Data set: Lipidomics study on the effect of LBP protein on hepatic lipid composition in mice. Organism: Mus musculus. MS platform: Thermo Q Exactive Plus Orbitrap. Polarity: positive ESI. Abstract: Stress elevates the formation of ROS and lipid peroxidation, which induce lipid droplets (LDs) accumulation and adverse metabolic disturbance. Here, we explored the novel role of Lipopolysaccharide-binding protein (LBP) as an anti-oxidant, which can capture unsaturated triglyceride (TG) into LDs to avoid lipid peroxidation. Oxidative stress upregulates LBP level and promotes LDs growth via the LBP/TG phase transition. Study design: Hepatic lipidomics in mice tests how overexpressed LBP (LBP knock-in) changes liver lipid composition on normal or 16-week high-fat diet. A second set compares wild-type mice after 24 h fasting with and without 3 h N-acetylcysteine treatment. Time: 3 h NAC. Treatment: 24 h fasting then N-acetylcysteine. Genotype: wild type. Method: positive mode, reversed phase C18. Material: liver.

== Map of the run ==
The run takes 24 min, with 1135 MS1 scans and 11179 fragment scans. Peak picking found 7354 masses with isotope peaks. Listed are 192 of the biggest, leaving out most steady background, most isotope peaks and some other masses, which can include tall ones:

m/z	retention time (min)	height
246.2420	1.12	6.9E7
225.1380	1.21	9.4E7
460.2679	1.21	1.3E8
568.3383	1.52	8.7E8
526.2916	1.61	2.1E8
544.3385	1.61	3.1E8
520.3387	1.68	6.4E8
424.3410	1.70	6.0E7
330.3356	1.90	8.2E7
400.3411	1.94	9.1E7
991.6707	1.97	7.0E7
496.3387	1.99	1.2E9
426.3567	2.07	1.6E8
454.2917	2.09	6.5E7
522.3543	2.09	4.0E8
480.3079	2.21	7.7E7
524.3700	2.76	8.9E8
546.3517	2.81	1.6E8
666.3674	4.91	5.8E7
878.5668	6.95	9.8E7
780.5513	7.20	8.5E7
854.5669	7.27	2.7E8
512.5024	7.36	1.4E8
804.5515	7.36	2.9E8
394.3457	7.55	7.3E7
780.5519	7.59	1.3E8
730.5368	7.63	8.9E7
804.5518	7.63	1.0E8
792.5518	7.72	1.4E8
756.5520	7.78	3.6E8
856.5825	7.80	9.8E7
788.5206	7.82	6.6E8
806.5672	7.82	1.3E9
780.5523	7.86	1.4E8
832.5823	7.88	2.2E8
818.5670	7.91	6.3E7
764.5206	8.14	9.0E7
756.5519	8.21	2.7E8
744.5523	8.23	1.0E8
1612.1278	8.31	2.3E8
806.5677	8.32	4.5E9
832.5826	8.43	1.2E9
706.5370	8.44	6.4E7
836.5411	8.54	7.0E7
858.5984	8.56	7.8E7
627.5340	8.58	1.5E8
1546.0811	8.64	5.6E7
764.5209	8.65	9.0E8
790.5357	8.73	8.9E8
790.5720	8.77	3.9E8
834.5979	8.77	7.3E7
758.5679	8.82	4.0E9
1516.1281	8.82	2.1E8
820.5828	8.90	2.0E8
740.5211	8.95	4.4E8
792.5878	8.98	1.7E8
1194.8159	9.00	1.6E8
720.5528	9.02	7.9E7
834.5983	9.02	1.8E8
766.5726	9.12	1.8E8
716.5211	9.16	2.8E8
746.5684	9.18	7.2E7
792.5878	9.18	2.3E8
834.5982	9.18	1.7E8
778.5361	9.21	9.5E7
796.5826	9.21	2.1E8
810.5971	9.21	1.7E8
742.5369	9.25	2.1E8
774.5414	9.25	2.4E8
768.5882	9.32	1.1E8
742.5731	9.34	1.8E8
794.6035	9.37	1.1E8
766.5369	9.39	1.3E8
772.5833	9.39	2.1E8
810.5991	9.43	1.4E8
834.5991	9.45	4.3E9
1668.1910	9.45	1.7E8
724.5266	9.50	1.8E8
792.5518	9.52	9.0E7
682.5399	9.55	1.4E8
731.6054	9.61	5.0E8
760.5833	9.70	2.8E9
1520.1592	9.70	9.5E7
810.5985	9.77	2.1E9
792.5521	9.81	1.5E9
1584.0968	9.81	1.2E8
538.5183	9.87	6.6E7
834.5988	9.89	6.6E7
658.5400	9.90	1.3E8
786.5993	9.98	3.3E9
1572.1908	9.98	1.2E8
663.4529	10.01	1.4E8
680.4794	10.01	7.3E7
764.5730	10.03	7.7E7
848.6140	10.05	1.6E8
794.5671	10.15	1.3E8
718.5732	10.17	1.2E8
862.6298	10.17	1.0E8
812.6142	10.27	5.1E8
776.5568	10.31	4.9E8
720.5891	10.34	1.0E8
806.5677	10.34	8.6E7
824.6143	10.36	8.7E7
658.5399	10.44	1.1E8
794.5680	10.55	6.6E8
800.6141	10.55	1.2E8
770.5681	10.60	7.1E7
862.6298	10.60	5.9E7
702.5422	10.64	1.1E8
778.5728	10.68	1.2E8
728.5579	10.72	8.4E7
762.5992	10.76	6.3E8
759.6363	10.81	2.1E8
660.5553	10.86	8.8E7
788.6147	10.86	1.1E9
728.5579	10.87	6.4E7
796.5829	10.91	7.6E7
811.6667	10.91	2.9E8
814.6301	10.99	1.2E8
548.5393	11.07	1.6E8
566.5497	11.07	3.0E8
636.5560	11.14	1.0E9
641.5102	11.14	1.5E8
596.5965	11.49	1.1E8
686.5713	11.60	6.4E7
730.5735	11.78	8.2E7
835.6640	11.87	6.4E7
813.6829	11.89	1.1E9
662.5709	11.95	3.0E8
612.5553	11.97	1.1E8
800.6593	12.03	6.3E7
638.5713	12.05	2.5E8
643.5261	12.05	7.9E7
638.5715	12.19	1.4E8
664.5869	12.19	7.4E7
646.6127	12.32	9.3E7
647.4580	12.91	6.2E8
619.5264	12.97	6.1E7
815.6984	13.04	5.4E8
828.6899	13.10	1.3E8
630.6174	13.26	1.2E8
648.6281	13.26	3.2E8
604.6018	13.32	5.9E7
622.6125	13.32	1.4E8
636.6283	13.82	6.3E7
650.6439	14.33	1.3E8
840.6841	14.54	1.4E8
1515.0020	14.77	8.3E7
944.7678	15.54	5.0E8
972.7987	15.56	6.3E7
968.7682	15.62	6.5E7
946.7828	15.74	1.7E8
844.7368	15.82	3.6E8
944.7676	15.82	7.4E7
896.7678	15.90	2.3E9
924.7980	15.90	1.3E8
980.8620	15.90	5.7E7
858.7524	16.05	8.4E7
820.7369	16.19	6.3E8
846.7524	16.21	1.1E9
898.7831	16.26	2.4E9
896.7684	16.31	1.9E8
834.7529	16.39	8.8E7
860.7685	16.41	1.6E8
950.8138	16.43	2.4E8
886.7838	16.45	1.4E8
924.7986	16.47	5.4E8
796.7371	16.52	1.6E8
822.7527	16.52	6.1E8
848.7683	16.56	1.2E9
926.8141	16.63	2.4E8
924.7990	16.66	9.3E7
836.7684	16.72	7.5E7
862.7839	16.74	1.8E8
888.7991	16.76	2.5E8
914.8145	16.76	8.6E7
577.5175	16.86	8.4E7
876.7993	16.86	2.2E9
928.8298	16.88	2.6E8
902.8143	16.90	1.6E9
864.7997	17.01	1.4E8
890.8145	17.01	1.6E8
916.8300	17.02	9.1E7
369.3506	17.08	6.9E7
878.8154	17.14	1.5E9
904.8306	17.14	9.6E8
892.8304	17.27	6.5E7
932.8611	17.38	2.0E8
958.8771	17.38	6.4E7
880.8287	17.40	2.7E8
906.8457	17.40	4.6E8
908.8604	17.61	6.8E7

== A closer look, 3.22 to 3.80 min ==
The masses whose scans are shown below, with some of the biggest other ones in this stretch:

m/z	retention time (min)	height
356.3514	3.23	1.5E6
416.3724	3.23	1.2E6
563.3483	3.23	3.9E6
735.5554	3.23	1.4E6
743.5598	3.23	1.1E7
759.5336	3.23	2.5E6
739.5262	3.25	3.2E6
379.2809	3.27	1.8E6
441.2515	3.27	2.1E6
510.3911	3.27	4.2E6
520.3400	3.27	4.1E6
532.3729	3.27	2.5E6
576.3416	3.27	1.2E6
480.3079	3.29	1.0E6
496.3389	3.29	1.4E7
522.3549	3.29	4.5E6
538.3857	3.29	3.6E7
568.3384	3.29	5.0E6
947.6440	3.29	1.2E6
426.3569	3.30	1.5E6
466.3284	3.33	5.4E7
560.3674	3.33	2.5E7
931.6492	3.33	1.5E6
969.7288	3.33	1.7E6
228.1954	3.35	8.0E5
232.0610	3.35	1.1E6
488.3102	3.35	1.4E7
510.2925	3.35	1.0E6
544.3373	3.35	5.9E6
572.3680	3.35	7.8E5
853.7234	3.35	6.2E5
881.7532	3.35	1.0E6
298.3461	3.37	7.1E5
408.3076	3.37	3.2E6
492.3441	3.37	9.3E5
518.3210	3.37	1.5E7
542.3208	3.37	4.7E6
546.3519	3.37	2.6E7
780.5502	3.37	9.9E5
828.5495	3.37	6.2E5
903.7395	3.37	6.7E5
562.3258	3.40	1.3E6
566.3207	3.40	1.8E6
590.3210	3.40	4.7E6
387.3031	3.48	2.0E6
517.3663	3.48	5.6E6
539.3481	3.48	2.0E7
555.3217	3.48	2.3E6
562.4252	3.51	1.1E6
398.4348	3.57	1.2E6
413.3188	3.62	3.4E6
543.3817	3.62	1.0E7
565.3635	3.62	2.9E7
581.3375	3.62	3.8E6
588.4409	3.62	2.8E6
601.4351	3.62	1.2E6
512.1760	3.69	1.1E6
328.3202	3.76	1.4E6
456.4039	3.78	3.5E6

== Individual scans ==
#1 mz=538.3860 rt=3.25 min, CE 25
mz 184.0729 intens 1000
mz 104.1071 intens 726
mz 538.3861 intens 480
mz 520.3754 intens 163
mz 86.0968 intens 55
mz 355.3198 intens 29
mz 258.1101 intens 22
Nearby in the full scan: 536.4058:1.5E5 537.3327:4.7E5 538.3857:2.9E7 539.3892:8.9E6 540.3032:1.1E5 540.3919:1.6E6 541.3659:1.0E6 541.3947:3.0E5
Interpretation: Assigned product ions: 520.3754 C27H55NO6P+, 184.0729 C5H15NO4P+, 104.1071 C5H14NO+. [M+H]+ of LPC 19:0, C27H56NO7P (rule-based lipid annotation). The spectrum gives chain length, not branching or attachment site.

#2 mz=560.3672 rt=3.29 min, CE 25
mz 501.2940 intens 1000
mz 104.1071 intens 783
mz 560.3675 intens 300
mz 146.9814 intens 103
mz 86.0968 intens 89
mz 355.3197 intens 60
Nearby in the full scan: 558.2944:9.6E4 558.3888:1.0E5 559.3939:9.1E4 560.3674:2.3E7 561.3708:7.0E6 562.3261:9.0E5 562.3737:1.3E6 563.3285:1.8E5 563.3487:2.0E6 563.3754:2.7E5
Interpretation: Appears at about the same time as scan 1, and together they fit one molecule, C27H56NO7P, as [M+H]+ there and [M+Na]+ here. The ion is then C27H56NNaO7P+.

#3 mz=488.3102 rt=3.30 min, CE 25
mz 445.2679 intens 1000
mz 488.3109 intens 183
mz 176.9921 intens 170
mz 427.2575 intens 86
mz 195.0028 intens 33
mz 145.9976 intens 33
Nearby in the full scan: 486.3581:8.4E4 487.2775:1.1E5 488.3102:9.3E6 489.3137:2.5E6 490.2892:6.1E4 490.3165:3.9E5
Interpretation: Peaks explained: 445.2679 C21H43NaO6P+, 427.2575 C21H41NaO5P+, 176.9921 C3H7NaO5P+. Probably LPE O-18:1, C23H48NO6P, as [M+Na]+. (p = 0.72)

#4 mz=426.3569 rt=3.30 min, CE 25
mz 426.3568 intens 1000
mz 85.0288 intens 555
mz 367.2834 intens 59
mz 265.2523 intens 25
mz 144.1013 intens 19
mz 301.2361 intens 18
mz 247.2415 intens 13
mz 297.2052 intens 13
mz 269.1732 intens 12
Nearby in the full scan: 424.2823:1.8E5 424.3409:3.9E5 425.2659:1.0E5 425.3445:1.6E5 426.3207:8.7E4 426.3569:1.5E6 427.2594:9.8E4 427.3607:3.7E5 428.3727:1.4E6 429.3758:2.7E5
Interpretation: Assigned product ions: 367.2834 C22H39O4+, 265.2523 C18H33O+, 85.0288 C4H5O2+. Ion formula C25H48NO4+; adduct and structure open. (p = 1.00)

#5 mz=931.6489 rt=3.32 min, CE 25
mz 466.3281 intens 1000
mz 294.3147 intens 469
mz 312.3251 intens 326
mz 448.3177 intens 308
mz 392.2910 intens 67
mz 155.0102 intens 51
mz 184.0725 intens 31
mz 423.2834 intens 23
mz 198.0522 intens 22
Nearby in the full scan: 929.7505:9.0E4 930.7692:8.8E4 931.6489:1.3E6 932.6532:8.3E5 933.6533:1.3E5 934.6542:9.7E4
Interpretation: Comes out with scan 3, and together they fit one molecule, C23H48NO6P, as [M+Na]+ there and [2M+H]+ here. The ion is then C46H97N2O12P2+.

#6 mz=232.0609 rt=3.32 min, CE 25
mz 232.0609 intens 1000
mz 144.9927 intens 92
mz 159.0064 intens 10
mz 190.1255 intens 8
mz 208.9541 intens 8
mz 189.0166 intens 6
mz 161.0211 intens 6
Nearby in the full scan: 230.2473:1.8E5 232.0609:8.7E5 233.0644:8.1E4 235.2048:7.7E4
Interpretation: [M+Na]+ of C7H15NO4S: 3[N-Morpholino]propane sulfonic acid, O=S(=O)(O)CCCN1CCOCC1, or an isomer much like it. (p = 0.96).
Ranked candidates for C7H15NO4S [M+Na]+: 3[N-Morpholino]propane sulfonic acid, O=S(=O)(O)CCCN1CCOCC1: 49%; something else: 51%

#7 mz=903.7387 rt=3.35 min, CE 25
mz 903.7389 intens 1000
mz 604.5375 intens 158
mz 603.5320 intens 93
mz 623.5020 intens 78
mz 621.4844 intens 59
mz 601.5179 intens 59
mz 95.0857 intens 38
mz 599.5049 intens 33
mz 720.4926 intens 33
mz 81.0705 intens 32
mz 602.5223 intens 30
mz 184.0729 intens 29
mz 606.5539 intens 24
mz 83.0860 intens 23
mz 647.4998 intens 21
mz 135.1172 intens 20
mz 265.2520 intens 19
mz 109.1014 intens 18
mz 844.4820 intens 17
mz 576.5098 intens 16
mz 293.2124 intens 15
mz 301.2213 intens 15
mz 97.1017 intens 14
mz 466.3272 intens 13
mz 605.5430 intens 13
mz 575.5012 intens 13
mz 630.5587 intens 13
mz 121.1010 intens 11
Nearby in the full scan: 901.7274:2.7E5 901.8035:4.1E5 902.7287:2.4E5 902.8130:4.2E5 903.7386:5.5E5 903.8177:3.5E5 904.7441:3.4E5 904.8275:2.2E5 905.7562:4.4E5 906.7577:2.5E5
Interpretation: Ion formula C57H100NaO6+; adduct and structure open. (p = 0.93) Likely class: Glycerolipids.

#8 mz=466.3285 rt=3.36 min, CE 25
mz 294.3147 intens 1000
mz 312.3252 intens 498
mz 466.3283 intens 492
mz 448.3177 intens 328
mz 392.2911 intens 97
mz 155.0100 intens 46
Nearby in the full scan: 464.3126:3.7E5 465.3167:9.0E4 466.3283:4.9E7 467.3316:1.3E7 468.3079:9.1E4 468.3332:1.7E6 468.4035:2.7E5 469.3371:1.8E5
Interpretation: Appears at about the same time as scan 3, and the two masses fit one molecule, C23H48NO6P, as [M+Na]+ there and [M+H]+ here. The ion is then C23H49NO6P+.

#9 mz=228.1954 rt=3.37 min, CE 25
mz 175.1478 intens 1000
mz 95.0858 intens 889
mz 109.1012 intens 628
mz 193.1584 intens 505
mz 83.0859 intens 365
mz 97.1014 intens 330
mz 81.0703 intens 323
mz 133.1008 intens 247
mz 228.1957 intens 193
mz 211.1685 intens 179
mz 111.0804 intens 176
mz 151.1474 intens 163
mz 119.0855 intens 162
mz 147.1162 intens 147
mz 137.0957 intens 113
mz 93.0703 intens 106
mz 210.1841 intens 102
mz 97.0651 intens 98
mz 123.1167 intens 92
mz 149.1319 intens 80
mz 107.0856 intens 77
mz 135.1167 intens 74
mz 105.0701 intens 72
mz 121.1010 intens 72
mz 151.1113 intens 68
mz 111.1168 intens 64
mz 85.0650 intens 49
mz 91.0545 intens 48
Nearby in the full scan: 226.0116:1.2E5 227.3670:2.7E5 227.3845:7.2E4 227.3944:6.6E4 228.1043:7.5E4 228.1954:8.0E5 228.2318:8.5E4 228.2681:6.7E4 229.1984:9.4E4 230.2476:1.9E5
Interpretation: Fragment formulas: 193.1584 C13H21O+, 175.1478 C13H19+, 109.1012 C8H13+, 97.1014 C7H13+, 95.0858 C7H11+, 83.0859 C6H11+. Ion formula C13H26NO2+; adduct and structure open. (p = 1.00)

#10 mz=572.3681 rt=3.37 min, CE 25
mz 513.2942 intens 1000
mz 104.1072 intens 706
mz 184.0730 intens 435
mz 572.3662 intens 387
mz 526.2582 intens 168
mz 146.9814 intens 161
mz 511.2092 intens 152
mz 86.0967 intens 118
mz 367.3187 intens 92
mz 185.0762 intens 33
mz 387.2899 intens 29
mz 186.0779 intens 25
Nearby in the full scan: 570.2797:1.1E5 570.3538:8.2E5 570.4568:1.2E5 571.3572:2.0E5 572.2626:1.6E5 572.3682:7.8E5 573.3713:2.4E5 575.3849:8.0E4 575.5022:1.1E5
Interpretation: Fragments: 513.2942 C25H47NaO7P+, 367.3187 C21H44NaO3+, 146.9814 C2H5NaO4P+, 104.1072 C5H14NO+, 86.0967 C5H12N+. Likely formula C28H56NO7P ([M+Na]+, ion C28H56NNaO7P+). (p = 0.93)

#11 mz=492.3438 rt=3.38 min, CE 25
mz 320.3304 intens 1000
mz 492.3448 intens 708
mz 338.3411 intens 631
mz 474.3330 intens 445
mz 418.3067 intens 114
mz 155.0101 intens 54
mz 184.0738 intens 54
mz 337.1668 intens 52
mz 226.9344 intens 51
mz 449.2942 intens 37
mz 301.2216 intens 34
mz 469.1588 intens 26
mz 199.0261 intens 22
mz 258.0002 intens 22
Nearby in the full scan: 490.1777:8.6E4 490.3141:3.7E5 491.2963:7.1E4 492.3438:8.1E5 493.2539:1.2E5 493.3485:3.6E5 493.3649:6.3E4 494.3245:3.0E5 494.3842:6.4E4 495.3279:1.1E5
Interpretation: Assigned ions: 474.3330 C25H49NO5P+, 338.3411 C22H44NO+, 320.3304 C22H42N+, 184.0738 C5H15NO4P+, 155.0101 C3H8O5P+. Probably LPE O-20:2, C25H50NO6P, as [M+H]+. (p = 0.89)

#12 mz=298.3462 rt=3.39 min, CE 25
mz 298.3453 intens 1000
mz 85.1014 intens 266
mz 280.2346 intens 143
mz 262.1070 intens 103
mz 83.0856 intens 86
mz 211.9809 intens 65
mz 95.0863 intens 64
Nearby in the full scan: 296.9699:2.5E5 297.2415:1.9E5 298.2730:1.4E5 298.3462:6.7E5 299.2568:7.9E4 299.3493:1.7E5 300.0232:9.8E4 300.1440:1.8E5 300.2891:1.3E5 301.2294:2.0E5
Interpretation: Low-mass fragments fit 95.0863 C7H11+, 85.1014 C6H13+, 83.0856 C6H11+.

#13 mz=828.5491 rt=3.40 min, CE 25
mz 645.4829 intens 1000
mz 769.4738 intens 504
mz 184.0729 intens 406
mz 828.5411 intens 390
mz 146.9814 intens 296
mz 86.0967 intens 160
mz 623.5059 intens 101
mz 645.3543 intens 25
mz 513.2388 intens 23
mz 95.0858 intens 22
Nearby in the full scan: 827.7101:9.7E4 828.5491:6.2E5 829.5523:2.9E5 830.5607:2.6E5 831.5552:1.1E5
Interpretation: Assigned ions: 623.5059 C41H67O4+, 146.9814 C2H5NaO4P+, 86.0967 C5H12N+. Best ion formula, uncertain: C46H80NNaO8P+. (p = 0.63)

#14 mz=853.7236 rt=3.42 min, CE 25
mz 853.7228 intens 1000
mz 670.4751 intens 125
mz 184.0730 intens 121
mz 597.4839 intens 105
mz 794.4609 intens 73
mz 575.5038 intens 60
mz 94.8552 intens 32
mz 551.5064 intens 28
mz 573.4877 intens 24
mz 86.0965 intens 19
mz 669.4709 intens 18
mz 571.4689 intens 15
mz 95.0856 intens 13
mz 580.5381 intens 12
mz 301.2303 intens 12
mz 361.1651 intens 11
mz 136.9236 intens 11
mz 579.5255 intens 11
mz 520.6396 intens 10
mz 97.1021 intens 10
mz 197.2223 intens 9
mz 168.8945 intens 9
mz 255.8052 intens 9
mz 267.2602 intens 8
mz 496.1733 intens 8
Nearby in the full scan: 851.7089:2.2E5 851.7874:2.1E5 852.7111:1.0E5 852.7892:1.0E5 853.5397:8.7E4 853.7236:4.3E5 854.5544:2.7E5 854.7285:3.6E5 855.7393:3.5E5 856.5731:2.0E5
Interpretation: Low-mass fragments fit 97.1021 C7H13+, 95.0856 C7H11+, 86.0965 C5H12N+.

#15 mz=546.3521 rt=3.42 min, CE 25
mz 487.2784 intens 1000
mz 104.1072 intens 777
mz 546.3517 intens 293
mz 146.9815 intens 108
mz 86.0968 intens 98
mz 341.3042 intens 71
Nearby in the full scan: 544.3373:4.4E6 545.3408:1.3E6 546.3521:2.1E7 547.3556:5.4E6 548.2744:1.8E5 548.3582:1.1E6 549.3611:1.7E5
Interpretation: Losses: C3H9N (trimethylamine) to 487.2784. Marker ions: 104.1072 choline. LPC 18:0, C26H54NO7P, [M+Na]+ (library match).

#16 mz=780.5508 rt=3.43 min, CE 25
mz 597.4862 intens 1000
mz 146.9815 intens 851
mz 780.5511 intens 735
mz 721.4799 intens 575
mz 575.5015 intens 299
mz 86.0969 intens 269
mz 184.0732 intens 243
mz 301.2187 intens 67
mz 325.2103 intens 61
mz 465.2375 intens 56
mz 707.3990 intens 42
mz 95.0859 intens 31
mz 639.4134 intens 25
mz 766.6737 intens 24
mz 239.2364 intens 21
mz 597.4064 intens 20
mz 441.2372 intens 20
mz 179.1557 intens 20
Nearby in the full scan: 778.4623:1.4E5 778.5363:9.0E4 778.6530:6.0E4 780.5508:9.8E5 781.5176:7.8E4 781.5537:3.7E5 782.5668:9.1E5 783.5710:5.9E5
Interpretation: Assigned product ions: 721.4799 C39H71NaO8P+, 575.5015 C35H68NaO4+, 146.9815 C2H5NaO4P+, 86.0969 C5H12N+. Likely formula C42H80NO8P ([M+Na]+, ion C42H80NNaO8P+). (p = 0.98) Likely class: Glycerophospholipids.

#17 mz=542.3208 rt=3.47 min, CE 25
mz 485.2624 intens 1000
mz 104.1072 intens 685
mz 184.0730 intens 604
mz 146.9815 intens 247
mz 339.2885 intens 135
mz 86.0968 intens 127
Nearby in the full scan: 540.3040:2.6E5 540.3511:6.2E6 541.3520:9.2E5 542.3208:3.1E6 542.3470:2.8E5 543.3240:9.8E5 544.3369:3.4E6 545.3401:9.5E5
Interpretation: Ion formula C28H49NO7P+; adduct and structure open. A better scan would help confirm this. (p = 0.96)

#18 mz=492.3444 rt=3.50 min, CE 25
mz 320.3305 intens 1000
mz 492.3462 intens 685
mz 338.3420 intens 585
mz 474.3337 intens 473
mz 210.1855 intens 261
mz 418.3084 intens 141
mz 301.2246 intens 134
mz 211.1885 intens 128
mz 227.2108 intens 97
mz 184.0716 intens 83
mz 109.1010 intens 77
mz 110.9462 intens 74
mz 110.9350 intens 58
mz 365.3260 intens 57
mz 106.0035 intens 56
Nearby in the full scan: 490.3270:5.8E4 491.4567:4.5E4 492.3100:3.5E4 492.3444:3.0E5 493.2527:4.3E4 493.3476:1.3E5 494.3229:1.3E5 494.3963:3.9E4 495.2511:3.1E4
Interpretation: Assigned product ions: 338.3420 C22H44NO+, 320.3305 C22H42N+. Ion formula C25H51NO6P+; adduct and structure open. (p = 1.00)

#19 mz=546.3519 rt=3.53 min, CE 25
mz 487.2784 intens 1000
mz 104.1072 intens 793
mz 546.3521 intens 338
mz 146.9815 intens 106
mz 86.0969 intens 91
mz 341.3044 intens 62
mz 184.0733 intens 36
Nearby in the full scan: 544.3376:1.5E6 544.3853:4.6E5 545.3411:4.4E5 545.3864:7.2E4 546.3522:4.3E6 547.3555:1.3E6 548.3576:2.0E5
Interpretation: Assigned product ions: 487.2784 C23H45NaO7P+, 146.9815 C2H5NaO4P+, 104.1072 C5H14NO+, 86.0969 C5H12N+. Lipid LPC 18:0 (C26H54NO7P, [M+Na]+), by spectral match.

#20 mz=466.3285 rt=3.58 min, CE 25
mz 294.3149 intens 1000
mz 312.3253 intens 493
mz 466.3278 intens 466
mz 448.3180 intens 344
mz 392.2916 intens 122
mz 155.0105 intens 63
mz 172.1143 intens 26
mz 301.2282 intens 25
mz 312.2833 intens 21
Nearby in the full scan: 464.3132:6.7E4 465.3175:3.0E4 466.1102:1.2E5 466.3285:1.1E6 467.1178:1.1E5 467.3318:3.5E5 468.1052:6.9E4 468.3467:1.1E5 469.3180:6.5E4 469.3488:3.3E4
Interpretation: This mass peaks at the same time as that of scan 3, and together they fit one molecule, C23H48NO6P, as [M+Na]+ there and [M+H]+ here. The ion is then C23H49NO6P+.

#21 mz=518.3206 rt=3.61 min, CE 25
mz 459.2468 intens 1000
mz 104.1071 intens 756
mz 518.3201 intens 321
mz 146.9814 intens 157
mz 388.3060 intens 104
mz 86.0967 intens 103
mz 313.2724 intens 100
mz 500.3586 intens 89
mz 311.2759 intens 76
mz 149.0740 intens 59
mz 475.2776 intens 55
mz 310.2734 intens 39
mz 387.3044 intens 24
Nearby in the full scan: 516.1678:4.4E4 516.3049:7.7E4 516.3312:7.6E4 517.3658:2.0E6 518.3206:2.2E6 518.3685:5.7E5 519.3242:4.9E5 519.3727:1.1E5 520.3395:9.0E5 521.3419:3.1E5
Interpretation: Assigned ions: 146.9814 C2H5NaO4P+, 104.1071 C5H14NO+, 86.0967 C5H12N+. [M+Na]+ of LPC 16:0, C24H50NO7P; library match, given at the level the spectrum supports.

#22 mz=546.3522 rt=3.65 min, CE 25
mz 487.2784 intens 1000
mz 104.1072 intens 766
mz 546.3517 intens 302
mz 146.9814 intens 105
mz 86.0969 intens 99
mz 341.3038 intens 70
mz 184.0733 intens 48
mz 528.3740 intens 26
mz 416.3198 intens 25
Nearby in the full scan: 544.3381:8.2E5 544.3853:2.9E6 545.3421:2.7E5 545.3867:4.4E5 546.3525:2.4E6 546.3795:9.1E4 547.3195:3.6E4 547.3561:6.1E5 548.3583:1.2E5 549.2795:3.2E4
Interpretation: Assigned product ions: 487.2784 C23H45NaO7P+, 104.1072 C5H14NO+. LPC 18:0, C26H54NO7P, [M+Na]+ (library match).

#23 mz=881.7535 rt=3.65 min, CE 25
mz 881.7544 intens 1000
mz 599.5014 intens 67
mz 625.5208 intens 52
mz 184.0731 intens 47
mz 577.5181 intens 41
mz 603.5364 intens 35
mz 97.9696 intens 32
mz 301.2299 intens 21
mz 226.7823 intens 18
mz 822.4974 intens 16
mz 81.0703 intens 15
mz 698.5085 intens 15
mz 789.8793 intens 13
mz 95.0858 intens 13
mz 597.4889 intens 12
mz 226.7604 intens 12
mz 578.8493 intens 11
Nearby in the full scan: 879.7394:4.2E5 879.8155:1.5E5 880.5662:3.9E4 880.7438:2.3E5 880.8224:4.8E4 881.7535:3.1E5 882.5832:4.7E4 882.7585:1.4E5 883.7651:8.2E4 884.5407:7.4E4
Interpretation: Low-mass fragments fit 95.0858 C7H11+, 81.0703 C6H9+.

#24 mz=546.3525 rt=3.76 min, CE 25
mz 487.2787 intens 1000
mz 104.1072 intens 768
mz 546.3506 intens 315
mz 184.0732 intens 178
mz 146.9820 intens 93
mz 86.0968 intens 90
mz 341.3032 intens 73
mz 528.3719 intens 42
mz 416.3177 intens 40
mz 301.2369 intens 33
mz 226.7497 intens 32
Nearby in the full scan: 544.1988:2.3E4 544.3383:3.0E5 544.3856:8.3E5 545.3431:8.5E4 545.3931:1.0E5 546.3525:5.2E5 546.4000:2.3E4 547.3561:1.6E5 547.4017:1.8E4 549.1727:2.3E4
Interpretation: Losses: C3H9N (trimethylamine) to 487.2787. Characteristic ions: 104.1072 choline. Lipid LPC 18:0 (C26H54NO7P, [M+Na]+), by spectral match.

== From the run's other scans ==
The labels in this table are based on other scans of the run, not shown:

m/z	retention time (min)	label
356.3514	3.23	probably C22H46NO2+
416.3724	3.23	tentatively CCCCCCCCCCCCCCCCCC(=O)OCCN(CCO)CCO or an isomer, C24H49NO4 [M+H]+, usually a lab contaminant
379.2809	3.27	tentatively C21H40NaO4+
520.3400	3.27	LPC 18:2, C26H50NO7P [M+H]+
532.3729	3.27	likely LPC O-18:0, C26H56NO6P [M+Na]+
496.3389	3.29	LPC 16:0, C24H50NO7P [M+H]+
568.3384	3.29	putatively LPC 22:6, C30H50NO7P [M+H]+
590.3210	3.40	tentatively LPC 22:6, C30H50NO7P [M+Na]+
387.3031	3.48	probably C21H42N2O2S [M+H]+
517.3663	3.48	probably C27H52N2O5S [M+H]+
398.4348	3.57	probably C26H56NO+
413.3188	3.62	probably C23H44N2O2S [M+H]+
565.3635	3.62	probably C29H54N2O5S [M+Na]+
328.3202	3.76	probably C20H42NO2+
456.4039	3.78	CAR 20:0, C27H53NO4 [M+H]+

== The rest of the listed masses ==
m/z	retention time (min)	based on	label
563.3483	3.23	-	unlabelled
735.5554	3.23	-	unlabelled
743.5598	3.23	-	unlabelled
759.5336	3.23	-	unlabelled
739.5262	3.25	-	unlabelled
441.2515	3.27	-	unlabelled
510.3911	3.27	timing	probably [M+H]+ of the molecule that gives 532.3729 (likely LPC O-18:0)
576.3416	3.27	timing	probably [M+K]+ of the molecule that gives 538.3857 (LPC 19:0)
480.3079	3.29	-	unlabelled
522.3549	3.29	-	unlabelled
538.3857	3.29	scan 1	LPC 19:0, C27H56NO7P [M+H]+
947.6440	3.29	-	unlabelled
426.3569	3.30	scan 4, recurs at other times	C25H48NO4+ (perhaps background, or a peak's tail)
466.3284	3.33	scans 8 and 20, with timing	probably [M+H]+ of the molecule that gives 488.3102 (likely LPE O-18:1)
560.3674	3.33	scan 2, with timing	probably [M+Na]+ of the molecule that gives 538.3857 (LPC 19:0)
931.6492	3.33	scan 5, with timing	probably [2M+H]+ of the molecule that gives 488.3102 (likely LPE O-18:1)
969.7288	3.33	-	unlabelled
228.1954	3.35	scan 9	C13H26NO2+
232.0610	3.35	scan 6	3[N-Morpholino]propane sulfonic acid or an isomer, C7H15NO4S [M+Na]+, usually a lab contaminant
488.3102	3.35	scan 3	likely LPE O-18:1, C23H48NO6P [M+Na]+
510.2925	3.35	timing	probably [M+2Na-H]+ of the molecule that gives 488.3102 (likely LPE O-18:1)
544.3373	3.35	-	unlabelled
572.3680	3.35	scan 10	probably C28H56NO7P [M+Na]+
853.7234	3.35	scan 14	unlabelled
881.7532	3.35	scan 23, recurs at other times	unlabelled (perhaps background, or a peak's tail)
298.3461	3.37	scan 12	unlabelled
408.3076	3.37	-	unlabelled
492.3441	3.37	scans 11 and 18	likely LPE O-20:2, C25H50NO6P [M+H]+
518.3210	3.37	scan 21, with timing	probably [M+Na]+ of the molecule that gives 496.3389 (LPC 16:0)
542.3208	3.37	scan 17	probably C28H49NO7P+
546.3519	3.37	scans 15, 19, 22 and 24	putatively LPC 18:0, C26H54NO7P [M+Na]+
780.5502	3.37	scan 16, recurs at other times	probably C42H80NO8P [M+Na]+ (perhaps background, or a peak's tail)
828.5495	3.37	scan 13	tentatively C46H80NNaO8P+
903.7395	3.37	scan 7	C57H100NaO6+
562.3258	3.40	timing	probably [M+K]+ of the molecule that gives 546.3519 (putatively LPC 18:0)
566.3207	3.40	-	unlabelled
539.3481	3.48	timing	probably [M+Na]+ of the molecule that gives 517.3663 (C27H52N2O5S)
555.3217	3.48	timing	probably [M+K]+ of the molecule that gives 517.3663 (C27H52N2O5S)
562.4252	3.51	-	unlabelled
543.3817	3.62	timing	probably [M+H]+ of the molecule that gives 565.3635 (C29H54N2O5S)
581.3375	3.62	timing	probably [M+K]+ of the molecule that gives 565.3635 (C29H54N2O5S)
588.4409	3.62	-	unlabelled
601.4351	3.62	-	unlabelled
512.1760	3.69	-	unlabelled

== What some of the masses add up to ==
- At 3.27 min, 2 masses probably come from one molecule, likely LPC O-18:0 (C26H56NO6P): 532.3729 [M+Na]+ and 510.3911 [M+H]+.
- At 3.29 min, 3 masses probably come from one molecule, LPC 19:0 (C27H56NO7P): 538.3857 [M+H]+, 560.3674 [M+Na]+ and 576.3416 [M+K]+.
- At 3.29 min, 2 masses probably come from one molecule, LPC 16:0 (C24H50NO7P): 496.3389 [M+H]+ and 518.3210 [M+Na]+.
- At 3.35 min, 4 masses probably come from one molecule, likely LPE O-18:1 (C23H48NO6P): 488.3102 [M+Na]+, 466.3284 [M+H]+, 510.2925 [M+2Na-H]+ and 931.6492 [2M+H]+.
- At 3.37 min, 2 masses probably come from one molecule, putatively LPC 18:0 (C26H54NO7P): 546.3519 [M+Na]+ and 562.3258 [M+K]+.
- At 3.48 min, 3 masses probably come from one molecule, C27H52N2O5S: 517.3663 [M+H]+, 539.3481 [M+Na]+ and 555.3217 [M+K]+.
- At 3.62 min, 3 masses probably come from one molecule, C29H54N2O5S: 565.3635 [M+Na]+, 543.3817 [M+H]+ and 581.3375 [M+K]+.